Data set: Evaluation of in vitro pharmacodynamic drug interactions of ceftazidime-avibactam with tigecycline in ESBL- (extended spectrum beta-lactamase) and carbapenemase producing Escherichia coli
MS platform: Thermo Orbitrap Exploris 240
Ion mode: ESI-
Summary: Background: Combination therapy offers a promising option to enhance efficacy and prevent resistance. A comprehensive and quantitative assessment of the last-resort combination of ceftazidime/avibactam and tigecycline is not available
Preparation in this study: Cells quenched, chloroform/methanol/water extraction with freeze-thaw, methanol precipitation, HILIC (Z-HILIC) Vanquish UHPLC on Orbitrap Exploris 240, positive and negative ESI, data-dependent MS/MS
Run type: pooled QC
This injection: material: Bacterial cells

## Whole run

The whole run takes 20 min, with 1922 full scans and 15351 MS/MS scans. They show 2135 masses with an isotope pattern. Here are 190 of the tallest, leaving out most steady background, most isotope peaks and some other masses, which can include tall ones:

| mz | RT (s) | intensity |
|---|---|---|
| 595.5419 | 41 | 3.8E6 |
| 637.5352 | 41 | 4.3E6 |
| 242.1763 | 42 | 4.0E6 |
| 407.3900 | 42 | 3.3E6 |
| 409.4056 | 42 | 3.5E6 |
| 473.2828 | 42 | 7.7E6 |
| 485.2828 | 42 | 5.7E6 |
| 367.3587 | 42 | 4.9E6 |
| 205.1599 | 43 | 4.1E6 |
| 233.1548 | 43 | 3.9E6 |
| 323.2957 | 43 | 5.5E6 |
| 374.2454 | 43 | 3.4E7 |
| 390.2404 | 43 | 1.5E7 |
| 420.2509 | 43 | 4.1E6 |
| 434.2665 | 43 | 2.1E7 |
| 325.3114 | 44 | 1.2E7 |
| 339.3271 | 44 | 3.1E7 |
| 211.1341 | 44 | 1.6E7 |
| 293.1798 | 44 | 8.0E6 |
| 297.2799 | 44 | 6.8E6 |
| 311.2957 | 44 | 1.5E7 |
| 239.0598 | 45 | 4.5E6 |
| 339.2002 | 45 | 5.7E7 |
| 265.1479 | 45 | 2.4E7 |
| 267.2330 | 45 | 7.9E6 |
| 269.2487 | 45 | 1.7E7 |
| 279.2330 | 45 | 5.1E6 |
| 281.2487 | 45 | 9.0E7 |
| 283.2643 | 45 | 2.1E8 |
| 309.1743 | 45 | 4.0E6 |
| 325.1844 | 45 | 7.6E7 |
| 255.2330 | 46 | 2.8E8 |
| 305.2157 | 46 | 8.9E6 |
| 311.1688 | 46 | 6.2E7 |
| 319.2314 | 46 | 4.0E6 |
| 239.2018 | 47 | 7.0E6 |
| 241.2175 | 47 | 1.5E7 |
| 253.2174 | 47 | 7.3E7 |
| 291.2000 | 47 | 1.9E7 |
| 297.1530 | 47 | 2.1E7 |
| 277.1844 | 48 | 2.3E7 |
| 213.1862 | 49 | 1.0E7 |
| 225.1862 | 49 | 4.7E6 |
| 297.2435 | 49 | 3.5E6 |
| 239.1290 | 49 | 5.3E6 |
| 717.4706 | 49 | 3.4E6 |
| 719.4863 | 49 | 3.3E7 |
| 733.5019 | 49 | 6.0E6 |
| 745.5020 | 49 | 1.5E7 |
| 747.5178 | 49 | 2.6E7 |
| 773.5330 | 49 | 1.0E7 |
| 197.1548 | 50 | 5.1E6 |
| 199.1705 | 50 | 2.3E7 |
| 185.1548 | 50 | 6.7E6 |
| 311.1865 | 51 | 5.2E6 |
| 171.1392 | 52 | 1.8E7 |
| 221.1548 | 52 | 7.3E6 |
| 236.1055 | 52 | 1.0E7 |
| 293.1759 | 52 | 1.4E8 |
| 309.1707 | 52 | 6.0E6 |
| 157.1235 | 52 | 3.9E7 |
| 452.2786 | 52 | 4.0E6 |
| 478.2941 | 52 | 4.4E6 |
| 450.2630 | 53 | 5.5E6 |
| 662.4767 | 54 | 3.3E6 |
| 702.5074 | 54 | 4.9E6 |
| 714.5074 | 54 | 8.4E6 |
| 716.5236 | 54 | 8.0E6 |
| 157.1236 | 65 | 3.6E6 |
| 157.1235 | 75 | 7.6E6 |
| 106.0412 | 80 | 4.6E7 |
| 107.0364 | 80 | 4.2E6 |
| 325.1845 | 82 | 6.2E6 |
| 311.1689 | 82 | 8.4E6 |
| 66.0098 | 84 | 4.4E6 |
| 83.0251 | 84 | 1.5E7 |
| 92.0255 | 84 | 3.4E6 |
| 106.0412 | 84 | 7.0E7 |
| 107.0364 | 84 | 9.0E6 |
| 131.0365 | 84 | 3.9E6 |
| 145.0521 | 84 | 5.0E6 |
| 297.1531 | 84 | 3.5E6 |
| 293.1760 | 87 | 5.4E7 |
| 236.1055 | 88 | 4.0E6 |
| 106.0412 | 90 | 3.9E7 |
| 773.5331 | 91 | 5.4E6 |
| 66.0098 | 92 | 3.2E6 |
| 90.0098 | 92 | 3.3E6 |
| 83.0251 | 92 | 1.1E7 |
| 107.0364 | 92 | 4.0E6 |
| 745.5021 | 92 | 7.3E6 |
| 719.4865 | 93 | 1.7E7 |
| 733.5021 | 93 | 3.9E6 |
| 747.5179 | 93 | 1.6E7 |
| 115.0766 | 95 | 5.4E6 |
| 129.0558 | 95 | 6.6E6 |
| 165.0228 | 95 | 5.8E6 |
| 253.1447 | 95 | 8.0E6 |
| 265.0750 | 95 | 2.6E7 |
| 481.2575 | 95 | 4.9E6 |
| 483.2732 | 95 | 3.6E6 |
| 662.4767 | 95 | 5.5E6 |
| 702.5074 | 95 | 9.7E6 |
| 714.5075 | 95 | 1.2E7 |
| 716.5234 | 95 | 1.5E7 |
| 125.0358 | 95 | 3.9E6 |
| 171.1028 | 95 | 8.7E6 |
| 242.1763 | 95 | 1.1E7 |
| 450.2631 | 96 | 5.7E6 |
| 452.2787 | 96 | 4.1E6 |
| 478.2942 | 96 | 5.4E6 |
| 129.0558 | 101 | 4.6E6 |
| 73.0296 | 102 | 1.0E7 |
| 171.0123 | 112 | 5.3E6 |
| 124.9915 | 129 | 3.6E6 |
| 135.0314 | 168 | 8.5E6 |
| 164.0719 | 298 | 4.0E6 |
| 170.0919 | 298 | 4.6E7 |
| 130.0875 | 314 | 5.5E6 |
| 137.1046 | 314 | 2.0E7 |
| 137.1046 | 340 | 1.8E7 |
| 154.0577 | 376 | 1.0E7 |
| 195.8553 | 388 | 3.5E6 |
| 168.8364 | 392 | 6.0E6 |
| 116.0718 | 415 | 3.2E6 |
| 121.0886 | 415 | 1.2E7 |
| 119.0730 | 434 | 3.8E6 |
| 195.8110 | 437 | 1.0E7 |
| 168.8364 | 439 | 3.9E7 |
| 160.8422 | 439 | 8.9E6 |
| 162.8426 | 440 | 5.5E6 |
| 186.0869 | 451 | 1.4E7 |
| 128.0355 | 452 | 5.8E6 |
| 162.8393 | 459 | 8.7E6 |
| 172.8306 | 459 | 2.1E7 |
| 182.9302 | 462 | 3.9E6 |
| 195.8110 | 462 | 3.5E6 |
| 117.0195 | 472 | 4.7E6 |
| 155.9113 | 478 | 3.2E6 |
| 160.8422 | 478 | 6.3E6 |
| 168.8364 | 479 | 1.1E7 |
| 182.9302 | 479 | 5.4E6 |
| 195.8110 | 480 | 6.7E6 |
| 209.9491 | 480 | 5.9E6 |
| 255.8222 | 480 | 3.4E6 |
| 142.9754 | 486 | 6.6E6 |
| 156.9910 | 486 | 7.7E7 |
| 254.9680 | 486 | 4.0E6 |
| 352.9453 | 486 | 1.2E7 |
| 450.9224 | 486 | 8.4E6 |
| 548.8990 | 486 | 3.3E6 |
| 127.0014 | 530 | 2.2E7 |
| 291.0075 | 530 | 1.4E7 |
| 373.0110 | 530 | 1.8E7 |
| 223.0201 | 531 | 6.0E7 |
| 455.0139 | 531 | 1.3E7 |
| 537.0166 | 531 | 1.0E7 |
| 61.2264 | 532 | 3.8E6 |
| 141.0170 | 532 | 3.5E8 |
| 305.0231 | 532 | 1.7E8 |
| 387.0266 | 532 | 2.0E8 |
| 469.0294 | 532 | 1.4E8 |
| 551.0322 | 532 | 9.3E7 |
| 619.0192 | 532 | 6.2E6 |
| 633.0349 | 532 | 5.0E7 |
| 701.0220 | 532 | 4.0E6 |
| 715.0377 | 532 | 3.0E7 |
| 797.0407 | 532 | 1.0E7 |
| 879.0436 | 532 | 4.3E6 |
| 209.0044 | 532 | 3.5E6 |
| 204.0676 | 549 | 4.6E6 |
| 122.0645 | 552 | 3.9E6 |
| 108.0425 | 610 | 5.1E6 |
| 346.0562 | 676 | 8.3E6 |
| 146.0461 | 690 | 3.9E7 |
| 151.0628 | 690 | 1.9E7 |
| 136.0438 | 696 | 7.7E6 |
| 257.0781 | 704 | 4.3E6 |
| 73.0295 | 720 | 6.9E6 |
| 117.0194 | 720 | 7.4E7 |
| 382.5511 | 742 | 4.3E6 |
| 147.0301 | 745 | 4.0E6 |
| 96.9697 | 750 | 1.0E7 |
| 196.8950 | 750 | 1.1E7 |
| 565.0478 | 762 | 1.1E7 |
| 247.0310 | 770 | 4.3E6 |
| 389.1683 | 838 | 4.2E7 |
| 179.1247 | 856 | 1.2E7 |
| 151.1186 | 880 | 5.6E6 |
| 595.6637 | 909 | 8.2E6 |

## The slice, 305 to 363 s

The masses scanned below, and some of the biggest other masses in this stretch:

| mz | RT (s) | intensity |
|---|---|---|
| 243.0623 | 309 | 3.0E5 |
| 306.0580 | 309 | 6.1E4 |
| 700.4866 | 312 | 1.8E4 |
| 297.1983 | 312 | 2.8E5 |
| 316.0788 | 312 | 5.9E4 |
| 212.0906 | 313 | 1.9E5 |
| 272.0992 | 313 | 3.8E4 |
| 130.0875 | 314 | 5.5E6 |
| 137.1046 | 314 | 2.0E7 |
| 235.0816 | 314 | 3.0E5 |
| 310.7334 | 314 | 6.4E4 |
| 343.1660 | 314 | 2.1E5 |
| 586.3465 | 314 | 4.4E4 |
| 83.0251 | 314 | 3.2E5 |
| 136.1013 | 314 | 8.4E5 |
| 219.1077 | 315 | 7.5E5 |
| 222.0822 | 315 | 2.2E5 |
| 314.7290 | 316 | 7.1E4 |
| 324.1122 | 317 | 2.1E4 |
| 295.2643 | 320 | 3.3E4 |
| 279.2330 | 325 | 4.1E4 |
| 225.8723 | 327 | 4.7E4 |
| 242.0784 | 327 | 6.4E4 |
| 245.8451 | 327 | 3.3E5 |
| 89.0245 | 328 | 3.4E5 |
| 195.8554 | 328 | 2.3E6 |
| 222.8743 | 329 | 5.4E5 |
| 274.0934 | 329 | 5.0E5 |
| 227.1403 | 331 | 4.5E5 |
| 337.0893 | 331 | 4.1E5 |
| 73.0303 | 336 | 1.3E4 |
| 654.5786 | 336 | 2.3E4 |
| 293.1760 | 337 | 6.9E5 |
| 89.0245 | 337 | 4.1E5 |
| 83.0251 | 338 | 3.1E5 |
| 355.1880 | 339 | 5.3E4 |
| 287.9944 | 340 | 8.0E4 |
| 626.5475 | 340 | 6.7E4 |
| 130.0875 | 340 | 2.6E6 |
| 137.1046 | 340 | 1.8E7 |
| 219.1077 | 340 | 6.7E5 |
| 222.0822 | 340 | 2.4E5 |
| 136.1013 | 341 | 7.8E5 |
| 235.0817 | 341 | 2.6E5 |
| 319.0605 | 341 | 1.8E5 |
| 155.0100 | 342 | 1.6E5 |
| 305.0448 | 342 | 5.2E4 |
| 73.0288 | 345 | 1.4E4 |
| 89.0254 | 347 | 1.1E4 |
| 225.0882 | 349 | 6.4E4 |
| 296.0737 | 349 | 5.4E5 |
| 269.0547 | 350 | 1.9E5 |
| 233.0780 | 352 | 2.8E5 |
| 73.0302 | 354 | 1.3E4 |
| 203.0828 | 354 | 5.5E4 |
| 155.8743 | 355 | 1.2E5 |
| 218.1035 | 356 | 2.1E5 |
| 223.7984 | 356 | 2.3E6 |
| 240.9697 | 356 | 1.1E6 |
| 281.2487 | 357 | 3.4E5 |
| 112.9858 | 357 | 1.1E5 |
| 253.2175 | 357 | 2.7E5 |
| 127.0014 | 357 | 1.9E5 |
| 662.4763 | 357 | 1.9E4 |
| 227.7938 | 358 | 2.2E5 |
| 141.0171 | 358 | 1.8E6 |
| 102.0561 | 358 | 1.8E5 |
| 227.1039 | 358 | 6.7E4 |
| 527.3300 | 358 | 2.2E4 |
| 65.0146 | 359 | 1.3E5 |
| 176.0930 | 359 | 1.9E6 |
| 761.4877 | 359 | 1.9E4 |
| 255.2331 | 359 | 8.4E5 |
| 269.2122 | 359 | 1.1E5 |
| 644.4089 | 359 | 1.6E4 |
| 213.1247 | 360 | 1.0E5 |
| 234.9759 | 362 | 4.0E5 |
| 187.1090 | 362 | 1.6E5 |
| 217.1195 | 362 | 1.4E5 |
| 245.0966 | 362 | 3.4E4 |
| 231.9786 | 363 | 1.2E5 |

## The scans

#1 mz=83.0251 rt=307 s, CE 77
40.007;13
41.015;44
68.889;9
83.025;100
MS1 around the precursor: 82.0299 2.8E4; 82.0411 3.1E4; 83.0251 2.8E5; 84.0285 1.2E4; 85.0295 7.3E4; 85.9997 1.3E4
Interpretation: The ion is C3H3N2O-.
Possible structures for C3H4N2O [M-H]- (probability): 1,3-Dihydroimidazol-2-one, O=c1[nH]cc[nH]1, p=28% | Cyanoacetamide, N#CCC(N)=O, p=6% | 4H-1,3-oxazol-5-imine, N=C1CN=CO1, p=5% | not listed, p=61%

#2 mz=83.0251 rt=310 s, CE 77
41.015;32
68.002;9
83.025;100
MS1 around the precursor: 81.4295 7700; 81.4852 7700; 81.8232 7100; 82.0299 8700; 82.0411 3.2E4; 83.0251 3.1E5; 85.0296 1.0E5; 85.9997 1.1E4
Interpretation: Ion C3H3N2O-, likely [M-H]- of C3H4N2O; structure open.
Possible structures for C3H4N2O [M-H]- (probability): N-cyanoacetamide, CC(=O)NC#N, p=39% | not listed, p=61%
Annotated peaks: 68.002 C2N2O-• | 83.025 precursor

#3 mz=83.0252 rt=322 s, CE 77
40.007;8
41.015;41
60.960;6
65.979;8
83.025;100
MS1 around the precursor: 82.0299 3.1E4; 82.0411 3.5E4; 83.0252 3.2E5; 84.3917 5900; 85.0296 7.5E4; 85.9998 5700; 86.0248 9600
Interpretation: Ion C3H3N2O-, likely [M-H]- of C3H4N2O; structure open.

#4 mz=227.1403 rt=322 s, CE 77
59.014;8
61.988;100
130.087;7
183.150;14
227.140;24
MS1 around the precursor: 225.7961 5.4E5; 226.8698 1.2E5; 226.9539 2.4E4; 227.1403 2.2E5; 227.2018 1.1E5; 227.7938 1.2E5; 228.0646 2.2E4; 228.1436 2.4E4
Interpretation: The ion is C11H19N2O3-.
Annotated peaks: 59.014 C2H3O2- | 130.087 C6H12NO2- (C5H7NO lost) | 183.150 C10H19N2O- (CO2 lost) | 227.140 precursor

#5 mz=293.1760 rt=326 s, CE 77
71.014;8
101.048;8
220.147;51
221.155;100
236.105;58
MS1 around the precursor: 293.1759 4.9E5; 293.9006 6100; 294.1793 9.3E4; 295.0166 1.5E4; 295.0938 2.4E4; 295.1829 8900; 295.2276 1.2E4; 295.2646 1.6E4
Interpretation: The ion is C17H25O4-.
Annotated peaks: 71.014 C3H3O2- | 220.147 C14H20O2-• | 221.155 C14H21O2- (C3H4O2 lost) | 236.105 C13H16O4-•

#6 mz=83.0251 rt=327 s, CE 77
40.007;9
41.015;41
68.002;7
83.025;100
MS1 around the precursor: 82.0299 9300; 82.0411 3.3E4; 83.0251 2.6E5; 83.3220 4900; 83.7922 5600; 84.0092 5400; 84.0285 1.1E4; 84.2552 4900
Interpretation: Ion C3H3N2O-, likely [M-H]- of C3H4N2O; structure open.
Possible structures for C3H4N2O [M-H]- (probability): N-cyanoacetamide, CC(=O)NC#N, p=43% | not listed, p=57%
Annotated peaks: 68.002 C2N2O-• | 83.025 precursor

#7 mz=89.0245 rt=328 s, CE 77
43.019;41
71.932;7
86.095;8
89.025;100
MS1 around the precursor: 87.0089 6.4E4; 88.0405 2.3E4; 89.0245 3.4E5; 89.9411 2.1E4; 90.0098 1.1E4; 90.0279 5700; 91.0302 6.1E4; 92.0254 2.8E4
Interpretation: The ion is C3H5O3-. Possibly formed in the source.
Annotated peaks: 43.019 C2H3O- (CH2O2 lost) | 89.025 precursor

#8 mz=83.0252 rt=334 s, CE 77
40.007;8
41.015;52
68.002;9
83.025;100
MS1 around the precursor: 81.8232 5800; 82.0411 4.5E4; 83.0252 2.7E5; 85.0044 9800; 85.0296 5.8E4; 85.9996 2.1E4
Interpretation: Ion C3H3N2O-, likely [M-H]- of C3H4N2O; structure open.
Possible structures for C3H4N2O [M-H]- (probability): N-cyanoacetamide, CC(=O)NC#N, p=43% | not listed, p=57%
Annotated peaks: 68.002 C2N2O-• | 83.025 precursor

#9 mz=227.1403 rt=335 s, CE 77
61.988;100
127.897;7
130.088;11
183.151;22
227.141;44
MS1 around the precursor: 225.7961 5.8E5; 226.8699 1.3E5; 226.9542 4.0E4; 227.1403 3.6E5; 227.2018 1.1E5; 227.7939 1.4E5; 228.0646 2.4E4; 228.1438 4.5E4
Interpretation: The ion is C11H19N2O3-.
Annotated peaks: 130.088 C6H12NO2- (C5H7NO lost) | 183.151 C10H19N2O- (CO2 lost) | 227.141 precursor

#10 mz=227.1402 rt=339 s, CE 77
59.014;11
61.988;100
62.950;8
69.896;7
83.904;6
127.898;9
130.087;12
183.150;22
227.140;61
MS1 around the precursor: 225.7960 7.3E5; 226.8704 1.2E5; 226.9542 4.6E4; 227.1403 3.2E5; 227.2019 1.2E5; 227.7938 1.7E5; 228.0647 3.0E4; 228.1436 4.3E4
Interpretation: The ion is C11H19N2O3-.
Annotated peaks: 59.014 C2H3O2- | 130.087 C6H12NO2- (C5H7NO lost) | 183.150 C10H19N2O- (CO2 lost) | 227.140 precursor

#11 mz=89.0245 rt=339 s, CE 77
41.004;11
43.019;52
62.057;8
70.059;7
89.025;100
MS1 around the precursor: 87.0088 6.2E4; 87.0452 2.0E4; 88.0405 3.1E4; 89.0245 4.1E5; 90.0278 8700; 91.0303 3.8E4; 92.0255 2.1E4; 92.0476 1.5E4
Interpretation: The ion is C3H5O3-.
Annotated peaks: 41.004 C2HO- (CH4O2 lost) | 43.019 C2H3O- (CH2O2 lost) | 89.025 precursor

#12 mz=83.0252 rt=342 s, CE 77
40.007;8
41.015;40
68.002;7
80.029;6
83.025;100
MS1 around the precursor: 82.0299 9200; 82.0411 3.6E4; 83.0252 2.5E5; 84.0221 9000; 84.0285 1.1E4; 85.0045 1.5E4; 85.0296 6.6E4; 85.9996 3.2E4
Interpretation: Ion C3H3N2O-, likely [M-H]- of C3H4N2O; structure open.
Possible structures for C3H4N2O [M-H]- (probability): N-cyanoacetamide, CC(=O)NC#N, p=43% | not listed, p=57%
Annotated peaks: 68.002 C2N2O-• | 83.025 precursor

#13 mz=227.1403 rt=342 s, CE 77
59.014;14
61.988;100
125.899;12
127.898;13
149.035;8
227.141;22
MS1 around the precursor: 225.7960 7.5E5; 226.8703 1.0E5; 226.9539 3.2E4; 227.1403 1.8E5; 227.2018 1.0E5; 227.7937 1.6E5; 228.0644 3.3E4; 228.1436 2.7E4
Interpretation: The ion is C11H19N2O3-.
Annotated peaks: 59.014 C2H3O2- | 227.141 precursor

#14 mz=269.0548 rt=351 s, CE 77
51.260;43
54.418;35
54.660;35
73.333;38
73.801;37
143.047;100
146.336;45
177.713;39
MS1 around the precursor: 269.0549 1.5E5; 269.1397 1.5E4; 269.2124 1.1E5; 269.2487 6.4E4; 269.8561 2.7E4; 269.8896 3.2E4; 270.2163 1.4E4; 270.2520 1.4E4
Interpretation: The ion is C8H14ClN2O6-. This ion alone may not settle the call. The spectrum may be mixed.

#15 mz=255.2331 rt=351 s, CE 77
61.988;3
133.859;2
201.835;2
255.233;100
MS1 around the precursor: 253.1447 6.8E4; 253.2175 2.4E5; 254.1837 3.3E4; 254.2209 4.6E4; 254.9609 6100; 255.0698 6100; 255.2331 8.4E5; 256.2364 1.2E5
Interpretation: The ion is C16H31O2-.

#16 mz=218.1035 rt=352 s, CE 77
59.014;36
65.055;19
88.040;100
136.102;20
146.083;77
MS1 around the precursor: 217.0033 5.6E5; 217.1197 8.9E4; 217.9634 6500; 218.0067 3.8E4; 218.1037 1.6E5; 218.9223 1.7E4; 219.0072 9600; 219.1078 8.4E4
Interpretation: No formula scored well. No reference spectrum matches.

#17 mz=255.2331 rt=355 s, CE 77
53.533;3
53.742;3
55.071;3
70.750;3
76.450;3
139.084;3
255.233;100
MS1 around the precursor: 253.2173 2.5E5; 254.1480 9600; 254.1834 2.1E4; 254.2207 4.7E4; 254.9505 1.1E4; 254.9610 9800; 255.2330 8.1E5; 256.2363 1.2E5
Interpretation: The ion is C16H31O2-. A better scan would help confirm this.

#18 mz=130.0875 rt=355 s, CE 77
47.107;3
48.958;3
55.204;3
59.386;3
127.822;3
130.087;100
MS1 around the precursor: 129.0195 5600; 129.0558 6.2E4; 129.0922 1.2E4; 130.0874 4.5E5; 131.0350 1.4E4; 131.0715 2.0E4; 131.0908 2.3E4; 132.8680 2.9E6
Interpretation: The ion is C6H12NO2-. A better scan would help confirm this.

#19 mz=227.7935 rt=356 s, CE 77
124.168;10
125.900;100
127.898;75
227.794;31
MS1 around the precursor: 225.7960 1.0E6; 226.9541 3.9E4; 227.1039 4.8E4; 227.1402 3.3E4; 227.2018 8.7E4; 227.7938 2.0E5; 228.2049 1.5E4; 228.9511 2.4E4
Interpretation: Reads as inorganic or metal-containing ion. A better scan would help confirm this.

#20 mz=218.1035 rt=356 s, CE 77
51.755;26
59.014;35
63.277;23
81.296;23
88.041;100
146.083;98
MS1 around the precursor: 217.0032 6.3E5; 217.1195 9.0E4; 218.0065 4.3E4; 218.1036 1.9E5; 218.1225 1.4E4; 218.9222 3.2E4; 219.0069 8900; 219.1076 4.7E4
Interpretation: [M-H]- of C9H17NO5, probably pantothenic acid, CC(C)(CO)C(O)C(=O)NCCC(=O)O.
Possible structures for C9H17NO5 [M-H]- (probability): pantothenic acid, CC(C)(CO)C(O)C(=O)NCCC(=O)O, p=89% | not listed, p=11%
Annotated peaks: 59.014 C2H3O2- acetate or sugar cross-ring ion | 88.041 C3H6NO2- | 146.083 C6H12NO3- from *NC(=O)C(O)C(C)(C)CO

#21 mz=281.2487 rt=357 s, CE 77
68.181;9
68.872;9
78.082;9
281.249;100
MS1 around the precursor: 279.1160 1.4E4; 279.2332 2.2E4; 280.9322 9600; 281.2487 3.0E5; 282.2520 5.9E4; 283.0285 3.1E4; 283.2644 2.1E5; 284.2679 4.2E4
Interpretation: The ion is C18H33O2-. A better scan would help confirm this.

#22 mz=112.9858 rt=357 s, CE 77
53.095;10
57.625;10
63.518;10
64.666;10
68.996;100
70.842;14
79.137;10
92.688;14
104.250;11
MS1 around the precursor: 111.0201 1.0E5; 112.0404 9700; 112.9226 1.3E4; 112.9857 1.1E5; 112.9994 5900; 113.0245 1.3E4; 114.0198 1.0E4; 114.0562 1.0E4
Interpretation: [M-H]- of C2HF3O2, probably Trifluoroacetic acid, O=C(O)C(F)(F)F. A better scan would help confirm this.
Possible structures for C2HF3O2 [M-H]- (probability): Trifluoroacetic acid, O=C(O)C(F)(F)F, p=77% | not listed, p=23%
Annotated peaks: 68.996 CF3- (CO2 lost)

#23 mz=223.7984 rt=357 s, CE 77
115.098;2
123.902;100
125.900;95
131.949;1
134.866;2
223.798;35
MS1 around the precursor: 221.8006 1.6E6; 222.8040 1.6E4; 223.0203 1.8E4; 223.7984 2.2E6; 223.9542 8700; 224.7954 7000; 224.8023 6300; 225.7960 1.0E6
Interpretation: Reads as inorganic or metal-containing ion. A better scan would help confirm this.

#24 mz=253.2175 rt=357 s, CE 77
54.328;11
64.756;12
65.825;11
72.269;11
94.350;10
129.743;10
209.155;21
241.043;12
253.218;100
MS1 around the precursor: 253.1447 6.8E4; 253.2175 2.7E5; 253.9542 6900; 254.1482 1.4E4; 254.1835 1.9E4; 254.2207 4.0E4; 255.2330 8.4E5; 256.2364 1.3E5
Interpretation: The ion is C16H29O2-. A better scan would help confirm this.

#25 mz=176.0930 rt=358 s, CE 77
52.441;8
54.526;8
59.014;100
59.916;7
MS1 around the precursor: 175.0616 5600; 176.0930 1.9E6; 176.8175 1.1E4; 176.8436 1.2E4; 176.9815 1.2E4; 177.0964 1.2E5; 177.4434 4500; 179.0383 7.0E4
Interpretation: The ion is C7H14NO4-.
Annotated peaks: 59.014 C2H3O2-

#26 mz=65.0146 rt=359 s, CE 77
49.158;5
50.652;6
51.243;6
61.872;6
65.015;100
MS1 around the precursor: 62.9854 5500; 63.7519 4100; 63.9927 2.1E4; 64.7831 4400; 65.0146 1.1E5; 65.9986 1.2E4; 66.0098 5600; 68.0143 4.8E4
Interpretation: Tentative composition C3HN2-. A better scan would help confirm this.

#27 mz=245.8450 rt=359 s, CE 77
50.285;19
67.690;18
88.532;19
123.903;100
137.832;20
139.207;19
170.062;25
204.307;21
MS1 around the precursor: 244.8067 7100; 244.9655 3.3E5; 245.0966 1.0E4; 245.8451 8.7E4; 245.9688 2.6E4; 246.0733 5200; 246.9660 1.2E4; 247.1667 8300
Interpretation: Reads as inorganic or metal-containing ion. A better scan would help confirm this.

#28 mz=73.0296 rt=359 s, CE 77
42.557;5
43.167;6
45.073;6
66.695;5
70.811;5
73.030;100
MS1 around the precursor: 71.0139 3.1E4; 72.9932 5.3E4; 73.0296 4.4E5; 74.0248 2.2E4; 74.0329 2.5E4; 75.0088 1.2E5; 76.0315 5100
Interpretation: The ion is C3H5O2-. A better scan would help confirm this.

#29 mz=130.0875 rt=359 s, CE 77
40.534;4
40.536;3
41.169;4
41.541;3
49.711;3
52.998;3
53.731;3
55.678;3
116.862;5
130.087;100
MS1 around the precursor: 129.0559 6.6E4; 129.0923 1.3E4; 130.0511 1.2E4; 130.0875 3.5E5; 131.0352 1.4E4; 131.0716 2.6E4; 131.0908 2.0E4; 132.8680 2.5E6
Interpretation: The ion is C6H12NO2-. A better scan would help confirm this.

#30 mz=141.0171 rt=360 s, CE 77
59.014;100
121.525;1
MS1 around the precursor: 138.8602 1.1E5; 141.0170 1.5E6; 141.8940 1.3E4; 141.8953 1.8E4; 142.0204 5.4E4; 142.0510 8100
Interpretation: Tentative composition C4H6NaO4-. This ion alone may not settle the call.
Annotated peaks: 59.014 C2H3O2- (C2H3NaO2 lost)

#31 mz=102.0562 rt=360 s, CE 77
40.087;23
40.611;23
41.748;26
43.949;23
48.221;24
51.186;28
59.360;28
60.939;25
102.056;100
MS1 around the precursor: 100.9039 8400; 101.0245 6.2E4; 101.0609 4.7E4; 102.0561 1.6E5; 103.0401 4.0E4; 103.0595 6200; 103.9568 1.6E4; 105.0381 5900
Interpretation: Tentative composition C4H8NO2-. A better scan would help confirm this. Much of the strong signal is not assigned to this ion.

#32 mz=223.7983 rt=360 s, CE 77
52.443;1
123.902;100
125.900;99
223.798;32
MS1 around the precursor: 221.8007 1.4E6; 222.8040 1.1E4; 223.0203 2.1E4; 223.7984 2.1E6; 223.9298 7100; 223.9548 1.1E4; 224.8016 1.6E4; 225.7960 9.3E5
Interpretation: Reads as inorganic or metal-containing ion. A better scan would help confirm this.

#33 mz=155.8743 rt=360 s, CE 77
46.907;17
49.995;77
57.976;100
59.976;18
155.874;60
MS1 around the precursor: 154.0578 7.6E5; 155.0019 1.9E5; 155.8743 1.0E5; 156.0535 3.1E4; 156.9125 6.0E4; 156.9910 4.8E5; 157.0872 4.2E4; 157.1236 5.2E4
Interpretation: Reads as inorganic or metal-containing ion.

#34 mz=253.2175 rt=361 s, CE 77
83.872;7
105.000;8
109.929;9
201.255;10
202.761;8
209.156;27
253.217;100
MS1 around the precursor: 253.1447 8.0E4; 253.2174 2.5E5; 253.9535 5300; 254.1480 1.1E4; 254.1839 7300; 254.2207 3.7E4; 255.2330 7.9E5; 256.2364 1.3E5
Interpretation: The ion is C16H29O2-. A better scan would help confirm this.

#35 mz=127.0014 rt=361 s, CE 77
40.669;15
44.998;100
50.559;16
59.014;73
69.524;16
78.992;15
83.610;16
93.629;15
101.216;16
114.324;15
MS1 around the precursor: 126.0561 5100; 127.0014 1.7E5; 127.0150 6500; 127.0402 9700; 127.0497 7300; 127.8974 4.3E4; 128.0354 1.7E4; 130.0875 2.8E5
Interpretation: Reads as salt cluster ion (C3H4O4Na-). A better scan would help confirm this.

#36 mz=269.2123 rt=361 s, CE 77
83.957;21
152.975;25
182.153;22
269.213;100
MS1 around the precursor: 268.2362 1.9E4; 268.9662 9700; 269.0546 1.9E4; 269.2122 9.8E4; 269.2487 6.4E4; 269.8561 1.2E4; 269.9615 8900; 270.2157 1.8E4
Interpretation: The ion is C16H29O3-. A better scan would help confirm this. The spectrum may be mixed.

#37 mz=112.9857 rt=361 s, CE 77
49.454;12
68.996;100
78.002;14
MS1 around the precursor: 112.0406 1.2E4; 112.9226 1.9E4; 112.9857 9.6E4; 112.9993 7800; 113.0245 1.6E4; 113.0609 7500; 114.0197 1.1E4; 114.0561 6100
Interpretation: Ion C2F3O2-, likely [M-H]- of C2HF3O2; structure open. A better scan would help confirm this.
Possible structures for C2HF3O2 [M-H]- (probability): Trifluoroacetic acid, O=C(O)C(F)(F)F, p=48% | 2,2-difluoro-2-hydroxyacetyl fluoride, O=C(F)C(O)(F)F, p=11% | 3,3,4-trifluorodioxetane, FC1OOC1(F)F, p=4% | not listed, p=37%
Annotated peaks: 68.996 CF3- (CO2 lost)

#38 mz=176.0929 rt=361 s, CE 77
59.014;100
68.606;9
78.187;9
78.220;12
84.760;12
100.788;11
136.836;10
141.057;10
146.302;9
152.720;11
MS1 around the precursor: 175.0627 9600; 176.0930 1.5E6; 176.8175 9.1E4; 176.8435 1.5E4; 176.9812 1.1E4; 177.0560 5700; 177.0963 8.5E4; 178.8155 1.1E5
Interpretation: The ion is C7H14NO4-.
Annotated peaks: 59.014 C2H3O2- | 141.057 C7H9O3- (H2O + NH3 lost)

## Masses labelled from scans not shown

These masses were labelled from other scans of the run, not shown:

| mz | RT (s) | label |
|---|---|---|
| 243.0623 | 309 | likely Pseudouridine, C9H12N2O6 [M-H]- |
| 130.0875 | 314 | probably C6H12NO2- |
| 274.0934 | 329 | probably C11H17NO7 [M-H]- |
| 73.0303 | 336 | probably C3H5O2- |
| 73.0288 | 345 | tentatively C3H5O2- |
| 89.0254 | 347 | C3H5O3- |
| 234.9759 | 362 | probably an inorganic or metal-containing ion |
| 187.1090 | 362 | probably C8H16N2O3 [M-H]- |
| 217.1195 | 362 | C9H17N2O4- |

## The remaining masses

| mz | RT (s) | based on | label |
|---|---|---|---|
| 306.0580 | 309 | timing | probably [M+NO3]- of the molecule that gives 243.0623 (likely Pseudouridine) |
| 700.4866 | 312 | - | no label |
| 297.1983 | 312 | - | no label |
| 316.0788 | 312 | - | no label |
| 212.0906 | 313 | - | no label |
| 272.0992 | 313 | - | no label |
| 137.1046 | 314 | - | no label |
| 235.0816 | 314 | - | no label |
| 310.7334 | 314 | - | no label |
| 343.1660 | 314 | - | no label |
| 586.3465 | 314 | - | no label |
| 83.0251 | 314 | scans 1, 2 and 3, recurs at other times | probably C3H4N2O [M-H]- (perhaps background, or a peak's tail) |
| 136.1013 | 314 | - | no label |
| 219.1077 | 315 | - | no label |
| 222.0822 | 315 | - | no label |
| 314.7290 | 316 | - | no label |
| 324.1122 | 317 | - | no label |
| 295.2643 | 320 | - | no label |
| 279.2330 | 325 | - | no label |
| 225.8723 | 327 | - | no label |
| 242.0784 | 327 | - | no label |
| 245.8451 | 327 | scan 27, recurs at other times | probably an inorganic or metal-containing ion (perhaps background, or a peak's tail) |
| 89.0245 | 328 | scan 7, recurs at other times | C3H5O3- (perhaps background, or a peak's tail) |
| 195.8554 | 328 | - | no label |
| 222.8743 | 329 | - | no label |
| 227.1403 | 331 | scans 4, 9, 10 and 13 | C11H19N2O3- |
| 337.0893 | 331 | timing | probably [M+NO3]- of the molecule that gives 274.0934 (C11H17NO7) |
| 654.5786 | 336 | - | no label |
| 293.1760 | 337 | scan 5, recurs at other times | C17H25O4- (perhaps background, or a peak's tail) |
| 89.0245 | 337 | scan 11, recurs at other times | C3H5O3- (perhaps background, or a peak's tail) |
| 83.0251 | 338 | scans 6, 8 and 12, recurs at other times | probably C3H4N2O [M-H]- (perhaps background, or a peak's tail) |
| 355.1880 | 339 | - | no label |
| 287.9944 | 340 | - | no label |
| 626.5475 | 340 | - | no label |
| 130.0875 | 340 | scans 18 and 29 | probably C6H12NO2- |
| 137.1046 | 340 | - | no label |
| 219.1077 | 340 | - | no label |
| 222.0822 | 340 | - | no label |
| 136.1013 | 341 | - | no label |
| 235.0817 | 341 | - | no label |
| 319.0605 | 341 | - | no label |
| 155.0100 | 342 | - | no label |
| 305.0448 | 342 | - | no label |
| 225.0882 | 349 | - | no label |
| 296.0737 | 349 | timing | probably [M+NO3]- of the molecule that gives 269.0547 (C8H14N2O6) |
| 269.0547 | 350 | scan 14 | probably C8H14ClN2O6- (the spectrum may be mixed), which with 233.0780 and 296.0737 fits [M+Cl]- of C8H14N2O6 |
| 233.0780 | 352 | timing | probably [M-H]- of the molecule that gives 269.0547 (C8H14N2O6) |
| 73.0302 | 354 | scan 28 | probably C3H5O2- |
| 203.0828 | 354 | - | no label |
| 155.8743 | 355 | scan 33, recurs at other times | probably an inorganic or metal-containing ion (perhaps background, or a peak's tail) |
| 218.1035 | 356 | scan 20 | likely pantothenic acid, C9H17NO5 [M-H]- |
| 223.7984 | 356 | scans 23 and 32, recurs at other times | probably an inorganic or metal-containing ion (perhaps background, or a peak's tail) |
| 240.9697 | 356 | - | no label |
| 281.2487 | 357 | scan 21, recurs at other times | probably C18H33O2- (perhaps background, or a peak's tail) |
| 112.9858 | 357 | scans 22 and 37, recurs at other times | likely Trifluoroacetic acid, C2HF3O2 [M-H]-, usually a lab contaminant (perhaps background, or a peak's tail) |
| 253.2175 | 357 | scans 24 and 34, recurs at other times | probably C16H29O2- (perhaps background, or a peak's tail) |
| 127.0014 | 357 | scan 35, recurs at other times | probably a salt cluster ion (perhaps background, or a peak's tail) |
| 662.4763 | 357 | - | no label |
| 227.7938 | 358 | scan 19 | probably an inorganic or metal-containing ion |
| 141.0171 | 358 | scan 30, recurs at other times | tentatively C4H6NaO4- (perhaps background, or a peak's tail) |
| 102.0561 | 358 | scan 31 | tentatively C4H8NO2- (the spectrum may be mixed) |
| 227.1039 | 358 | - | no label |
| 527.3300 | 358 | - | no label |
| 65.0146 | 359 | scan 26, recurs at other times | tentatively C3HN2- (perhaps background, or a peak's tail) |
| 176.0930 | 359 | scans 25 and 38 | C7H14NO4- |
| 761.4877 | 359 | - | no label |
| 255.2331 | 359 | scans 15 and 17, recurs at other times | probably C16H31O2- (perhaps background, or a peak's tail) |
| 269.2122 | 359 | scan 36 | probably C16H29O3- (the spectrum may be mixed) |
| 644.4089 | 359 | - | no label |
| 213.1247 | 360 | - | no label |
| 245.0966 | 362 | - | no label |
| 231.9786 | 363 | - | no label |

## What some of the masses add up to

- At 309 s, 2 masses probably come from one molecule, likely Pseudouridine (C9H12N2O6): 243.0623 [M-H]- and 306.0580 [M+NO3]-.
- At 329 s, 2 masses probably come from one molecule, C11H17NO7: 274.0934 [M-H]- and 337.0893 [M+NO3]-.
- At 350 s, 3 masses probably come from one molecule, C8H14N2O6: 269.0547 [M+Cl]-, 233.0780 [M-H]- and 296.0737 [M+NO3]-.